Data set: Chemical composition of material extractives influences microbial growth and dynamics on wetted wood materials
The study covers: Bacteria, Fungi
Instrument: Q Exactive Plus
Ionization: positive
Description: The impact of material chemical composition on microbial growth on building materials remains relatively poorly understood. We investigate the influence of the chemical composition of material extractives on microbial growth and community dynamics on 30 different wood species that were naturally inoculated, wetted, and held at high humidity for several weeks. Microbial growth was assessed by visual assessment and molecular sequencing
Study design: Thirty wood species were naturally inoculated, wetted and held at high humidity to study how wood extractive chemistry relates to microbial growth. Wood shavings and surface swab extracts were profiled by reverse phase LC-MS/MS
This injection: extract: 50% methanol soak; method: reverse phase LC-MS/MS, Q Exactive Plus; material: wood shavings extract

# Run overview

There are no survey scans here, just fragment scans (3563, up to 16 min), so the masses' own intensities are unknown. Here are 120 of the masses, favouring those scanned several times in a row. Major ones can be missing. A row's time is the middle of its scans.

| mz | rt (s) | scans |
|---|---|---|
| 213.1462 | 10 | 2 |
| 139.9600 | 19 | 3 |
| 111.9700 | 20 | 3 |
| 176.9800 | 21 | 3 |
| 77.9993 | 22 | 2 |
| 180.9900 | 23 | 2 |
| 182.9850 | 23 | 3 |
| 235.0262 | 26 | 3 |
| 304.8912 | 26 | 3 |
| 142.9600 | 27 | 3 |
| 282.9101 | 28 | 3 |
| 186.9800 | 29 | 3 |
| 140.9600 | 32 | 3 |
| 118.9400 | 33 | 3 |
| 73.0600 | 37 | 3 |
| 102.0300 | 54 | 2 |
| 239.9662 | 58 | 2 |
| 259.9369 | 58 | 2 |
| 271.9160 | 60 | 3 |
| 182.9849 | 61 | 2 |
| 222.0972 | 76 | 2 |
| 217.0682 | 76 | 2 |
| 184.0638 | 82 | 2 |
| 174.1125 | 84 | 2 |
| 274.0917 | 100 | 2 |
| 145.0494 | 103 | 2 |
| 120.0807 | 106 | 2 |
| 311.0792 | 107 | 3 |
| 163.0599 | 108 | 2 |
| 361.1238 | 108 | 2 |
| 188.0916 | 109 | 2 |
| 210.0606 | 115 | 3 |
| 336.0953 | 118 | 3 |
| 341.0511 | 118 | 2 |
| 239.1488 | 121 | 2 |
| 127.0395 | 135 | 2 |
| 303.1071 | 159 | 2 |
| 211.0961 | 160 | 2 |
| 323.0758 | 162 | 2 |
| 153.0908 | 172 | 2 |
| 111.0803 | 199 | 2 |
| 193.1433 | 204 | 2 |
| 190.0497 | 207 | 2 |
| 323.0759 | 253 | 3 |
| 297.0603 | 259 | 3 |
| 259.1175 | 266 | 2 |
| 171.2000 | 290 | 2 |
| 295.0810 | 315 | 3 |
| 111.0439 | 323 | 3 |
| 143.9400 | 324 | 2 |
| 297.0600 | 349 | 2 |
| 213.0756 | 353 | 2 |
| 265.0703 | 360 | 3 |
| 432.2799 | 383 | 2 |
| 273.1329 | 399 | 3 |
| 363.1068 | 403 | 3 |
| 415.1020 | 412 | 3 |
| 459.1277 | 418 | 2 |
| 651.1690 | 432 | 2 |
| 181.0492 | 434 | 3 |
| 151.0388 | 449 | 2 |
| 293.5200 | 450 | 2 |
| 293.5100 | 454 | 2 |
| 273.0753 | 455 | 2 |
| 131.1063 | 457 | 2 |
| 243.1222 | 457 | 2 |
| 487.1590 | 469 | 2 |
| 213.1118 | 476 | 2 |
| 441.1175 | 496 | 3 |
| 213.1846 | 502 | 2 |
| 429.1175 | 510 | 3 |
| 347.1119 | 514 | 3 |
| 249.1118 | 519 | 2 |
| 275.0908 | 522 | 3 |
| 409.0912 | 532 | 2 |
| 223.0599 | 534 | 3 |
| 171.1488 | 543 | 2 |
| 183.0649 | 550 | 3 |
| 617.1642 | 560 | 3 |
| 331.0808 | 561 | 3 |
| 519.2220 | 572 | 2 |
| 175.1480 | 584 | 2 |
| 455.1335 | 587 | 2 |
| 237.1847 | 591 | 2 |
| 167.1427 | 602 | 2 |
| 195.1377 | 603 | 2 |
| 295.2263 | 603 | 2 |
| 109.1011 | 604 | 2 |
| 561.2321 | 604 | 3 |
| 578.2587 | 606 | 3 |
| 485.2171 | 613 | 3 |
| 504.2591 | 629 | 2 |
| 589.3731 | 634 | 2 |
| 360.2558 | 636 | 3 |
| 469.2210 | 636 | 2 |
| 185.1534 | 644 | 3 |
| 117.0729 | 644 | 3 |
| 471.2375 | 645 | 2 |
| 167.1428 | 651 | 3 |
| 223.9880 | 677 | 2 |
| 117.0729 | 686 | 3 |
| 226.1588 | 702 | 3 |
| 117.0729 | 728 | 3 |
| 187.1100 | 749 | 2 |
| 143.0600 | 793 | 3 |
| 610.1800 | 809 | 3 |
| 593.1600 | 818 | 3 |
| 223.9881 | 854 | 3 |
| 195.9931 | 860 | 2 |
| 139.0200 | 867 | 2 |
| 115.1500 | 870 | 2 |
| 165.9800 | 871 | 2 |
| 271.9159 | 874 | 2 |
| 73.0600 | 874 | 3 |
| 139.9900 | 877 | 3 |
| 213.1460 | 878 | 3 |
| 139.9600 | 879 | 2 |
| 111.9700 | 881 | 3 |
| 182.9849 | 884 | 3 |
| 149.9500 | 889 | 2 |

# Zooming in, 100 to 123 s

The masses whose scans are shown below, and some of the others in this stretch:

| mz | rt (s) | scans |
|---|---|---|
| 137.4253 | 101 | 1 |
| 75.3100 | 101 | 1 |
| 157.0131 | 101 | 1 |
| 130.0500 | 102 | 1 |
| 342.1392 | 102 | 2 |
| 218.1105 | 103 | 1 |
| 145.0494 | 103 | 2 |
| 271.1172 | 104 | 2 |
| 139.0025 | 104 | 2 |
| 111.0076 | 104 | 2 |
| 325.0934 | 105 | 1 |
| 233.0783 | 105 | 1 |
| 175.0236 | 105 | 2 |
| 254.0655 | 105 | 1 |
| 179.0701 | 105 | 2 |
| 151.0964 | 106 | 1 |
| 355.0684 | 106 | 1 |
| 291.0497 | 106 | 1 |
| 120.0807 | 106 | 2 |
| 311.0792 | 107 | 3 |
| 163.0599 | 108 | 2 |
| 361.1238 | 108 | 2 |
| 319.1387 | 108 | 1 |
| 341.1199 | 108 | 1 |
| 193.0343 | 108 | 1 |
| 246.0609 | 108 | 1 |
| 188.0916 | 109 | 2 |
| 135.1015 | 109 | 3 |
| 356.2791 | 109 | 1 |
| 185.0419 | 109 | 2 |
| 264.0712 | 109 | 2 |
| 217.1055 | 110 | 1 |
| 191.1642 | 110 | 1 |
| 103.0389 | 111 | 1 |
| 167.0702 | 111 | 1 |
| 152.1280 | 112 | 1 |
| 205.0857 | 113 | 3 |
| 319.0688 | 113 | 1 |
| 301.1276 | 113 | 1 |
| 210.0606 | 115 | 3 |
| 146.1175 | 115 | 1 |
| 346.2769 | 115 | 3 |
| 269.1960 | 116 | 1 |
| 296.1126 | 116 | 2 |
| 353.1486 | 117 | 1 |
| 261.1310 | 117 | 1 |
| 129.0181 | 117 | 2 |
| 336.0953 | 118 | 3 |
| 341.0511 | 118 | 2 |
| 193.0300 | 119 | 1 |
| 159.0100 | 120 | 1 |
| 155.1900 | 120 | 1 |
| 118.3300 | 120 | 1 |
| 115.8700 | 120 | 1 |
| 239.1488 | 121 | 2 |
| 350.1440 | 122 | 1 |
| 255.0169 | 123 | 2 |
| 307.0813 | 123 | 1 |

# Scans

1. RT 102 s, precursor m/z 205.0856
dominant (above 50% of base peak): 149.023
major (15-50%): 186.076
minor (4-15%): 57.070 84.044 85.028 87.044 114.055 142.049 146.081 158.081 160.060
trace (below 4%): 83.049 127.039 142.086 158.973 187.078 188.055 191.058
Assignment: Composition C12H13O3+; not identified further.
Assigned peaks:
- m/z 57.070 C4H9+ (C8H4O3 lost)
- m/z 85.028 C4H5O2+ (C8H8O lost)
- m/z 87.044 C4H7O2+ (C8H6O lost)
- m/z 149.023 C8H5O3+ (C4H8 lost)

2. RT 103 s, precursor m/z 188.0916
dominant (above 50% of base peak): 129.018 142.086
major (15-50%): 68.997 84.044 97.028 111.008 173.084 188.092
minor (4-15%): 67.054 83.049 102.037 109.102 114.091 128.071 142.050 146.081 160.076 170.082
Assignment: Composition C8H14NO4+; not identified further.
Assigned peaks:
- m/z 67.054 C5H7+ (C3H7NO4 lost)
- m/z 68.997 C3HO2+ (C5H13NO2 lost)
- m/z 83.049 C5H7O+ (C3H7NO3 lost)
- m/z 84.044 C4H6NO+ (C4H8O3 lost)
- m/z 97.028 C5H5O2+ (C3H9NO2 lost)
- m/z 111.008 C5H3O3+
- m/z 114.091 C6H12NO+ (C2H2O3 lost)
- m/z 128.071 C6H10NO2+ (C2H4O2 lost)
- m/z 129.018 C5H5O4+ (C3H9N lost)
- m/z 142.050 C6H8NO3+ (C2H6O lost)
- m/z 142.086 C7H12NO2+ (CH2O2 lost)
- m/z 146.081 C6H12NO3+ (C2H2O lost)
- m/z 170.082 C8H12NO3+ (H2O lost)
- m/z 188.092 C8H14NO4+ precursor

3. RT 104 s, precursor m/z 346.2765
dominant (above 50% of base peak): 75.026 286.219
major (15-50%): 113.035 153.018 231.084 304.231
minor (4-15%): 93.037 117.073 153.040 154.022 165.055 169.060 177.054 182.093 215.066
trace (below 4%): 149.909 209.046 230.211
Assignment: Losses from the precursor: C3H6 to 304.231.

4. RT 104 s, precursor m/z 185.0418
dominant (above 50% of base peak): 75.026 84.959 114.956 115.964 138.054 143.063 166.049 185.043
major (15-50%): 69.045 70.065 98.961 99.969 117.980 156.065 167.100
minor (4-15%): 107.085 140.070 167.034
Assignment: Low-mass fragments fit 69.045 C3H5N2+.

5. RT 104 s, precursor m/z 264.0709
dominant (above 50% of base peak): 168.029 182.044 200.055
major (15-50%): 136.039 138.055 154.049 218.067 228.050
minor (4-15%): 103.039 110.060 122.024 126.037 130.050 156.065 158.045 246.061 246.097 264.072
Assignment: Ion C9H14NO8+, likely [M+H]+ of C9H13NO8; structure open. Likely class: Carboxylic acids and derivatives.
Assigned peaks:
- m/z 103.039 C4H7O3+ (C5H7NO5 lost)
- m/z 110.060 C6H8NO+ (C3H6O7 lost)
- m/z 122.024 C6H4NO2+
- m/z 130.050 C5H8NO3+ (C4H6O5 lost)
- m/z 136.039 C7H6NO2+
- m/z 138.055 C7H8NO2+ (C2H6O6 lost)
- m/z 154.049 C7H8NO3+ (C2H6O5 lost)
- m/z 156.065 C7H10NO3+ (C2H4O5 lost)
- m/z 158.045 C6H8NO4+ (C3H6O4 lost)
- m/z 168.029 C7H6NO4+
- m/z 182.044 C8H8NO4+
- m/z 200.055 C8H10NO5+ (CH2O2 + H2O lost)
- m/z 218.067 C8H12NO6+ (CH2O2 lost)
- m/z 228.050 C9H10NO6+ (2 H2O lost)
- m/z 246.061 C9H12NO7+ (H2O lost)
- m/z 264.072 C9H14NO8+ precursor

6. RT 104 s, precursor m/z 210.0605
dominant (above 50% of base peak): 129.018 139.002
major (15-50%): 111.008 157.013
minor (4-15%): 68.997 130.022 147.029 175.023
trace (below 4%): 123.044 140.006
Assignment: [M+NH4]+, C6H8O7, O=C(O)CC(O)(CC(=O)O)C(=O)O, Citric acid [level 2]. Compound class: Carboxylic acids and derivatives.
Assigned peaks:
- m/z 68.997 C3HO2+
- m/z 111.008 C5H3O3+
- m/z 129.018 C5H5O4+
- m/z 147.029 C5H7O5+ (CH5NO2 lost)
- m/z 157.013 C6H5O5+ (2 H2O + NH3 lost)
- m/z 175.023 C6H7O6+ (H2O + NH3 lost)

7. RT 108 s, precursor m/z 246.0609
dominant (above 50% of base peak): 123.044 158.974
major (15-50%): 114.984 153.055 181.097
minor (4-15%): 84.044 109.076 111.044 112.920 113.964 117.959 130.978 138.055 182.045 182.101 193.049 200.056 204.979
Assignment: Losses from the precursor: CH2O2 to 200.056. Low-mass fragments fit 138.055 C7H8NO2+, 111.044 C6H7O2+, 84.044 C4H6NO+.

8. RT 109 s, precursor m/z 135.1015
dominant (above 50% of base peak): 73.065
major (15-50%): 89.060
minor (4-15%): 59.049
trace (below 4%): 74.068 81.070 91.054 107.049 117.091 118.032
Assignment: Composition C6H15O3+; not identified further. Likely class: Organooxygen compounds. Possibly formed in the source.
Assigned peaks:
- m/z 59.049 C3H7O+ (C3H8O2 lost)
- m/z 73.065 C4H9O+ (C2H6O2 lost)
- m/z 89.060 C4H9O2+ (C2H6O lost)

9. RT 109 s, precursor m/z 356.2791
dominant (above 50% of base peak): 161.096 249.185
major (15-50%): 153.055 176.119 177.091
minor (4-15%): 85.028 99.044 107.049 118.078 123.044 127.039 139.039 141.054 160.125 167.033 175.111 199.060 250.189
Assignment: Tentatively 1,4-bis(2-tert-butylperoxypropan-2-yl)benzene, CC(C)(C)OOC(C)(C)c1ccc(C(C)(C)OOC(C)(C)C)cc1 (C20H34O4, [M+NH4]+).
Assigned peaks:
- m/z 85.028 C4H5O2+
- m/z 99.044 C5H7O2+
- m/z 107.049 C7H7O+
- m/z 123.044 C7H7O2+
- m/z 127.039 C6H7O3+
- m/z 139.039 C7H7O3+
- m/z 141.054 C7H9O3+
- m/z 153.055 C8H9O3+
- m/z 161.096 C11H13O+
- m/z 175.111 C12H15O+
- m/z 176.119 C12H16O+•
- m/z 177.091 C11H13O2+
Possible structures for C20H34O4 [M+NH4]+ (probability):
- 1,4-bis(2-tert-butylperoxypropan-2-yl)benzene, CC(C)(C)OOC(C)(C)c1ccc(C(C)(C)OOC(C)(C)C)cc1 0.54
- other 0.46

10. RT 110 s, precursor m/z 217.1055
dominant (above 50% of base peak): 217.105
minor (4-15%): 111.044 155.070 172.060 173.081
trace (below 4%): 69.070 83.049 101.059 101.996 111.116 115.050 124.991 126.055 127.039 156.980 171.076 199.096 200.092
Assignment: Low-mass fragments fit 171.076 C7H11N2O3+, 111.116 C8H15+, 111.044 C6H7O2+, 69.070 C5H9+.

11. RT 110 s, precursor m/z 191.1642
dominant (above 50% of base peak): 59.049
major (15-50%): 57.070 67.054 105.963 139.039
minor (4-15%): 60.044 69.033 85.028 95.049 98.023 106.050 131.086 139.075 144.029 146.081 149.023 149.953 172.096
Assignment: Ion C10H23O3+, likely [M+H]+ of C10H22O3; structure open.
Assigned peaks:
- m/z 57.070 C4H9+ (C6H14O3 lost)
- m/z 59.049 C3H7O+ (C7H16O2 lost)
- m/z 67.054 C5H7+
- m/z 69.033 C4H5O+

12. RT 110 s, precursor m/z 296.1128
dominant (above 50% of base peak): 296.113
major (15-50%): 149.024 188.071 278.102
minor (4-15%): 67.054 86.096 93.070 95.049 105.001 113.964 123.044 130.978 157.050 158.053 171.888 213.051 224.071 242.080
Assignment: Ion formula probably C14H18NO6+.
Assigned peaks:
- m/z 67.054 C5H7+
- m/z 86.096 C5H12N+
- m/z 93.070 C7H9+
- m/z 95.049 C6H7O+
- m/z 123.044 C7H7O2+ (C7H11NO4 lost)
- m/z 149.024 C8H5O3+ (C6H13NO3 lost)
- m/z 157.050 C7H9O4+ (C7H9NO2 lost)
- m/z 188.071 C11H10NO2+ (C3H8O4 lost)
- m/z 224.071 C14H10NO2+
- m/z 242.080 C14H12NO3+ (3 H2O lost)
- m/z 278.102 C14H16NO5+ (H2O lost)
- m/z 296.113 C14H18NO6+ precursor

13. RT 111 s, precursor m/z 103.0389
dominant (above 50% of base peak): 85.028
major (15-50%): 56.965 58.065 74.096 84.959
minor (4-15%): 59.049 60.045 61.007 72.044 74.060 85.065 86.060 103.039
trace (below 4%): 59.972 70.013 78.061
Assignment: Ion C4H7O3+, likely [M+H]+ of C4H6O3; structure open.
Assigned peaks:
- m/z 59.049 C3H7O+ (CO2 lost)
- m/z 85.028 C4H5O2+ (H2O lost)
- m/z 103.039 C4H7O3+ precursor
Possible structures for C4H6O3 [M+H]+ (probability):
- Acetoacetic acid, CC(=O)CC(=O)O 0.29
- T-HCA, O=C(O)C=CCO 0.08
- other 0.63

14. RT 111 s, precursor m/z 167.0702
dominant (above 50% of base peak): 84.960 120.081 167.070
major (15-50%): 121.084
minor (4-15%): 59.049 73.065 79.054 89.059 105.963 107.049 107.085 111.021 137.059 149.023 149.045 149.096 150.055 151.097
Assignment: Losses from the precursor: CH2O to 137.059. Low-mass fragments fit 107.085 C8H11+, 89.059 C4H9O2+, 59.049 C3H7O+.

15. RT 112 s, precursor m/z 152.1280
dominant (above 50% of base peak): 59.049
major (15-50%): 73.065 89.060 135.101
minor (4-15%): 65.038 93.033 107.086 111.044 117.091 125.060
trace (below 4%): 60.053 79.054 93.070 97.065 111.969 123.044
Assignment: Ion C6H18NO3+, likely [M+NH4]+ of C6H14O3; structure open. Likely class: Organooxygen compounds.
Assigned peaks:
- m/z 59.049 C3H7O+
- m/z 65.038 C5H5+
- m/z 73.065 C4H9O+
- m/z 89.060 C4H9O2+
- m/z 117.091 C6H13O2+ (H2O + NH3 lost)
- m/z 135.101 C6H15O3+ (NH3 lost)

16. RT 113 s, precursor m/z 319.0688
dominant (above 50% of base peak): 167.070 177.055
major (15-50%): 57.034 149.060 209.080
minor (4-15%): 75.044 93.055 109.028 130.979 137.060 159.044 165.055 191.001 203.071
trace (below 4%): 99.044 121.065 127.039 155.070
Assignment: Composition C9H19O10S+; not identified further. Another ion of the same compound would help confirm this.
Assigned peaks:
- m/z 57.034 C3H5O+
- m/z 75.044 C3H7O2+
- m/z 93.055 C3H9O3+
- m/z 109.028 C6H5O2+
- m/z 130.979 C4H3O3S+
- m/z 137.060 C8H9O2+
- m/z 149.060 C9H9O2+
- m/z 165.055 C9H9O3+
- m/z 167.070 C9H11O3+
- m/z 191.001 C6H7O5S+

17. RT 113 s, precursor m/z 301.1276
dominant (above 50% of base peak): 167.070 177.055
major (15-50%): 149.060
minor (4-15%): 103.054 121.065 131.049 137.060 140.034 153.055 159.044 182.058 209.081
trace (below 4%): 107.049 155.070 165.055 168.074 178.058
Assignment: Ion formula probably C14H21O7+. A better scan would help confirm this.
Assigned peaks:
- m/z 103.054 C8H7+ (C6H14O7 lost)
- m/z 121.065 C8H9O+ (C6H12O6 lost)
- m/z 131.049 C9H7O+
- m/z 137.060 C8H9O2+ (C6H12O5 lost)
- m/z 149.060 C9H9O2+ (C5H12O5 lost)
- m/z 153.055 C8H9O3+ (C6H12O4 lost)
- m/z 159.044 C10H7O2+
- m/z 167.070 C9H11O3+ (C5H10O4 lost)
- m/z 209.081 C11H13O4+ (C3H8O3 lost)

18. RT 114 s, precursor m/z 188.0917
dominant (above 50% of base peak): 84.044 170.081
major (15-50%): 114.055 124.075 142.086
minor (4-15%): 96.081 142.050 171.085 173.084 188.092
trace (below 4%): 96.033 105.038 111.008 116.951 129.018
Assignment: Ion C8H14NO4+, likely [M+H]+ of C8H13NO4; structure open. Likely class: Carboxylic acids and derivatives.
Assigned peaks:
- m/z 84.044 C4H6NO+ (C4H8O3 lost)
- m/z 96.081 C6H10N+ (C2H4O4 lost)
- m/z 114.055 C5H8NO2+ (C3H6O2 lost)
- m/z 124.075 C7H10NO+ (CH2O2 + H2O lost)
- m/z 142.050 C6H8NO3+ (C2H6O lost)
- m/z 142.086 C7H12NO2+ (CH2O2 lost)
- m/z 170.081 C8H12NO3+ (H2O lost)
- m/z 188.092 C8H14NO4+ precursor

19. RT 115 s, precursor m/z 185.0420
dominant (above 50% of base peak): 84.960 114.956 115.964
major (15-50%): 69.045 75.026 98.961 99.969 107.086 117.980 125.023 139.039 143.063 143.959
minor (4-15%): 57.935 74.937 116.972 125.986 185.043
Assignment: Composition C6H10NaO5+; not identified further. Another ion of the same compound would help confirm this. Some main peaks are unassigned, so the spectrum may be mixed.

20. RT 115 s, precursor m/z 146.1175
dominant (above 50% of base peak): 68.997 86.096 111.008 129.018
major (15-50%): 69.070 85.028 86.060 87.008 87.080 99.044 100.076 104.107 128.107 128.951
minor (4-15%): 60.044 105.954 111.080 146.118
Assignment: Composition C7H16NO2+; not identified further.

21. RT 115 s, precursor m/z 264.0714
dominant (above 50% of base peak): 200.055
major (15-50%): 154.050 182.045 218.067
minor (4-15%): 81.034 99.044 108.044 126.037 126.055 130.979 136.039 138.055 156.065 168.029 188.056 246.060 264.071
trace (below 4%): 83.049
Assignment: Ion C9H14NO8+, likely [M+H]+ of C9H13NO8; structure open. Likely class: Carboxylic acids and derivatives.
Assigned peaks:
- m/z 81.034 C5H5O+ (C4H9NO7 lost)
- m/z 99.044 C5H7O2+ (C4H7NO6 lost)
- m/z 108.044 C6H6NO+ (C3H8O7 lost)
- m/z 126.055 C6H8NO2+ (C3H6O6 lost)
- m/z 136.039 C7H6NO2+
- m/z 138.055 C7H8NO2+ (C2H6O6 lost)
- m/z 154.050 C7H8NO3+ (C2H6O5 lost)
- m/z 156.065 C7H10NO3+ (C2H4O5 lost)
- m/z 168.029 C7H6NO4+
- m/z 182.045 C8H8NO4+
- m/z 188.056 C7H10NO5+ (C2H4O3 lost)
- m/z 200.055 C8H10NO5+ (CH2O2 + H2O lost)
- m/z 218.067 C8H12NO6+ (CH2O2 lost)
- m/z 246.060 C9H12NO7+ (H2O lost)
- m/z 264.071 C9H14NO8+ precursor

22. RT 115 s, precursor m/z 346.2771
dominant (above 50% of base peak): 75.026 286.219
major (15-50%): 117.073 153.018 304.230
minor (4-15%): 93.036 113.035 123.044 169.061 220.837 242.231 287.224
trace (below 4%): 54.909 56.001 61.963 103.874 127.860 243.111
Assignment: Ranked ion formulas (unconfirmed): C19H40NO2S+, score 0.12. Losses from the precursor: C3H6 to 304.230. Low-mass fragments fit 113.035 C4H5N2O2+.

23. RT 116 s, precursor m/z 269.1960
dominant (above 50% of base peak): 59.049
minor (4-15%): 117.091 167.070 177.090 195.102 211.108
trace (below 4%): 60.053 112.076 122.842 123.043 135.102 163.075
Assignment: Composition C12H29O6+; not identified further. Likely class: Organooxygen compounds.
Assigned peaks:
- m/z 59.049 C3H7O+
- m/z 117.091 C6H13O2+

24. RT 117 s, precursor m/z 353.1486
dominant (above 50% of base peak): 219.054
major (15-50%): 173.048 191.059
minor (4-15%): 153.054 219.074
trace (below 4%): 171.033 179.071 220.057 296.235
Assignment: Ranked ion formulas (unconfirmed): C12H25N4O6S+, score 0.13.

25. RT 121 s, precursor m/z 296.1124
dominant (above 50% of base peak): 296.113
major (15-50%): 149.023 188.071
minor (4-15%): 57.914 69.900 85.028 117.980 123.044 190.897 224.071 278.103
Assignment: Tentatively Prulaurasin, N#CC(OC1OC(CO)C(O)C(O)C1O)c1ccccc1 or a related isomer (C14H17NO6, [M+H]+).
Assigned peaks:
- m/z 85.028 C4H5O2+
- m/z 123.044 C7H7O2+ (C7H11NO4 lost)
- m/z 149.023 C8H5O3+ (C6H13NO3 lost)
- m/z 188.071 C11H10NO2+ (C3H8O4 lost)
- m/z 224.071 C14H10NO2+
- m/z 278.103 C14H16NO5+ (H2O lost)
- m/z 296.113 C14H18NO6+ precursor

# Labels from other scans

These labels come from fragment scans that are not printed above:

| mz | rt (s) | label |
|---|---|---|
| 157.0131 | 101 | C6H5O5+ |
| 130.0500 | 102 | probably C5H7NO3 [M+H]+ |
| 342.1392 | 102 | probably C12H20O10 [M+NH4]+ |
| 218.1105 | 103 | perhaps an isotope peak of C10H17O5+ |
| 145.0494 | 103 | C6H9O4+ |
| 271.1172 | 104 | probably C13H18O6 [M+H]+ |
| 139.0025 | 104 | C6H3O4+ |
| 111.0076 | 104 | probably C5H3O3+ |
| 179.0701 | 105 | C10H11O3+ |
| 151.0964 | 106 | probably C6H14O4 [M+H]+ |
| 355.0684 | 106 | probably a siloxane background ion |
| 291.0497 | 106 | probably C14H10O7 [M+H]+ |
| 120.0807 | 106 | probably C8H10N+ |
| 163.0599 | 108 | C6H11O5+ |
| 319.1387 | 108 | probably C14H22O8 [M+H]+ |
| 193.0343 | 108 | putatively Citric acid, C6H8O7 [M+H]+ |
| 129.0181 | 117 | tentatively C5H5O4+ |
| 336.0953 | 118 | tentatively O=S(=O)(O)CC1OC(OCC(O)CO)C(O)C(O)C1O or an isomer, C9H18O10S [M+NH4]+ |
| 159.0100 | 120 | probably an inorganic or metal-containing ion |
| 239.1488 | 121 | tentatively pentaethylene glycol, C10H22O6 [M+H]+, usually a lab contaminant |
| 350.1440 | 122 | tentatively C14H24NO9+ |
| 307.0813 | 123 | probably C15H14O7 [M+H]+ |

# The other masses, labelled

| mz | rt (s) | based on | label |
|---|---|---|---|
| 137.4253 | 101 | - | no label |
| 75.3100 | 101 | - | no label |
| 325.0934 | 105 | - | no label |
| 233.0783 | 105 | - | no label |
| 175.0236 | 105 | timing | probably [M+H-H2O]+ of the molecule that gives 193.0343 (putatively Citric acid) |
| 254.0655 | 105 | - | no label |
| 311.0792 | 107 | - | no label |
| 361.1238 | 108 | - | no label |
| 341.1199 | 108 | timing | probably [M+Na]+ of the molecule that gives 319.1387 (C14H22O8) |
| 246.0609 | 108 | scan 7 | no label |
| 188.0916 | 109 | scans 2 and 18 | probably C8H13NO4 [M+H]+ |
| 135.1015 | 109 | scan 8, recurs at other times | C6H15O3+ (perhaps background, or a peak's tail) |
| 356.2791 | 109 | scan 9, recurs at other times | tentatively 1,4-bis(2-tert-butylperoxypropan-2-yl)benzene, C20H34O4 [M+NH4]+, usually a lab contaminant (perhaps background, or a peak's tail) |
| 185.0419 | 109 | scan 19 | probably C6H10NaO5+ (the spectrum may be mixed) |
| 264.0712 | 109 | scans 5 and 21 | probably C9H13NO8 [M+H]+ |
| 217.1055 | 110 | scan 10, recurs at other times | no label (perhaps background, or a peak's tail) |
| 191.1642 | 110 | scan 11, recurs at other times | probably C10H22O3 [M+H]+ (perhaps background, or a peak's tail) |
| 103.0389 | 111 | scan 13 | probably C4H6O3 [M+H]+ |
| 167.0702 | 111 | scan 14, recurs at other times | no label (perhaps background, or a peak's tail) |
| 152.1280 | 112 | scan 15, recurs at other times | probably C6H14O3 [M+NH4]+ (perhaps background, or a peak's tail) |
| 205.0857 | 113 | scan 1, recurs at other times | C12H13O3+ (perhaps background, or a peak's tail) |
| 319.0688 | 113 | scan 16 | probably C9H19O10S+ |
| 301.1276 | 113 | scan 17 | tentatively C14H21O7+ |
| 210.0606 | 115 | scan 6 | putatively Citric acid, C6H8O7 [M+NH4]+ |
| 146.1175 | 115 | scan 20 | probably C7H16NO2+ |
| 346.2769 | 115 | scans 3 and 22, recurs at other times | no label (perhaps background, or a peak's tail) |
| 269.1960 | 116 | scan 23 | C12H29O6+ |
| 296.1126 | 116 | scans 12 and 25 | tentatively Prulaurasin or an isomer, C14H17NO6 [M+H]+ |
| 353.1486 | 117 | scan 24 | no label |
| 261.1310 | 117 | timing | probably [M+Na]+ of the molecule that gives 239.1488 (tentatively pentaethylene glycol), usually a lab contaminant |
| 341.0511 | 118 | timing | probably [M+Na]+ of the molecule that gives 336.0953 (tentatively O=S(=O)(O)CC1OC(OCC(O)CO)C(O)C(O)C1O or an isomer) |
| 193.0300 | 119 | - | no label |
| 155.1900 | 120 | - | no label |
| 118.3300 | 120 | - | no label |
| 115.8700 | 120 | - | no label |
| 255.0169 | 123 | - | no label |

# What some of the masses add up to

- At 108 s, 2 masses probably come from one molecule, C14H22O8: 319.1387 [M+H]+ and 341.1199 [M+Na]+.
- At 108 s, 2 masses probably come from one molecule, putatively Citric acid (C6H8O7): 193.0343 [M+H]+ and 175.0236 [M+H-H2O]+.
- At 118 s, 2 masses probably come from one molecule, tentatively O=S(=O)(O)CC1OC(OCC(O)CO)C(O)C(O)C1O or an isomer (C9H18O10S): 336.0953 [M+NH4]+ and 341.0511 [M+Na]+.
- At 121 s, 2 masses probably come from one molecule, tentatively pentaethylene glycol (C10H22O6), usually a lab contaminant: 239.1488 [M+H]+ and 261.1310 [M+Na]+.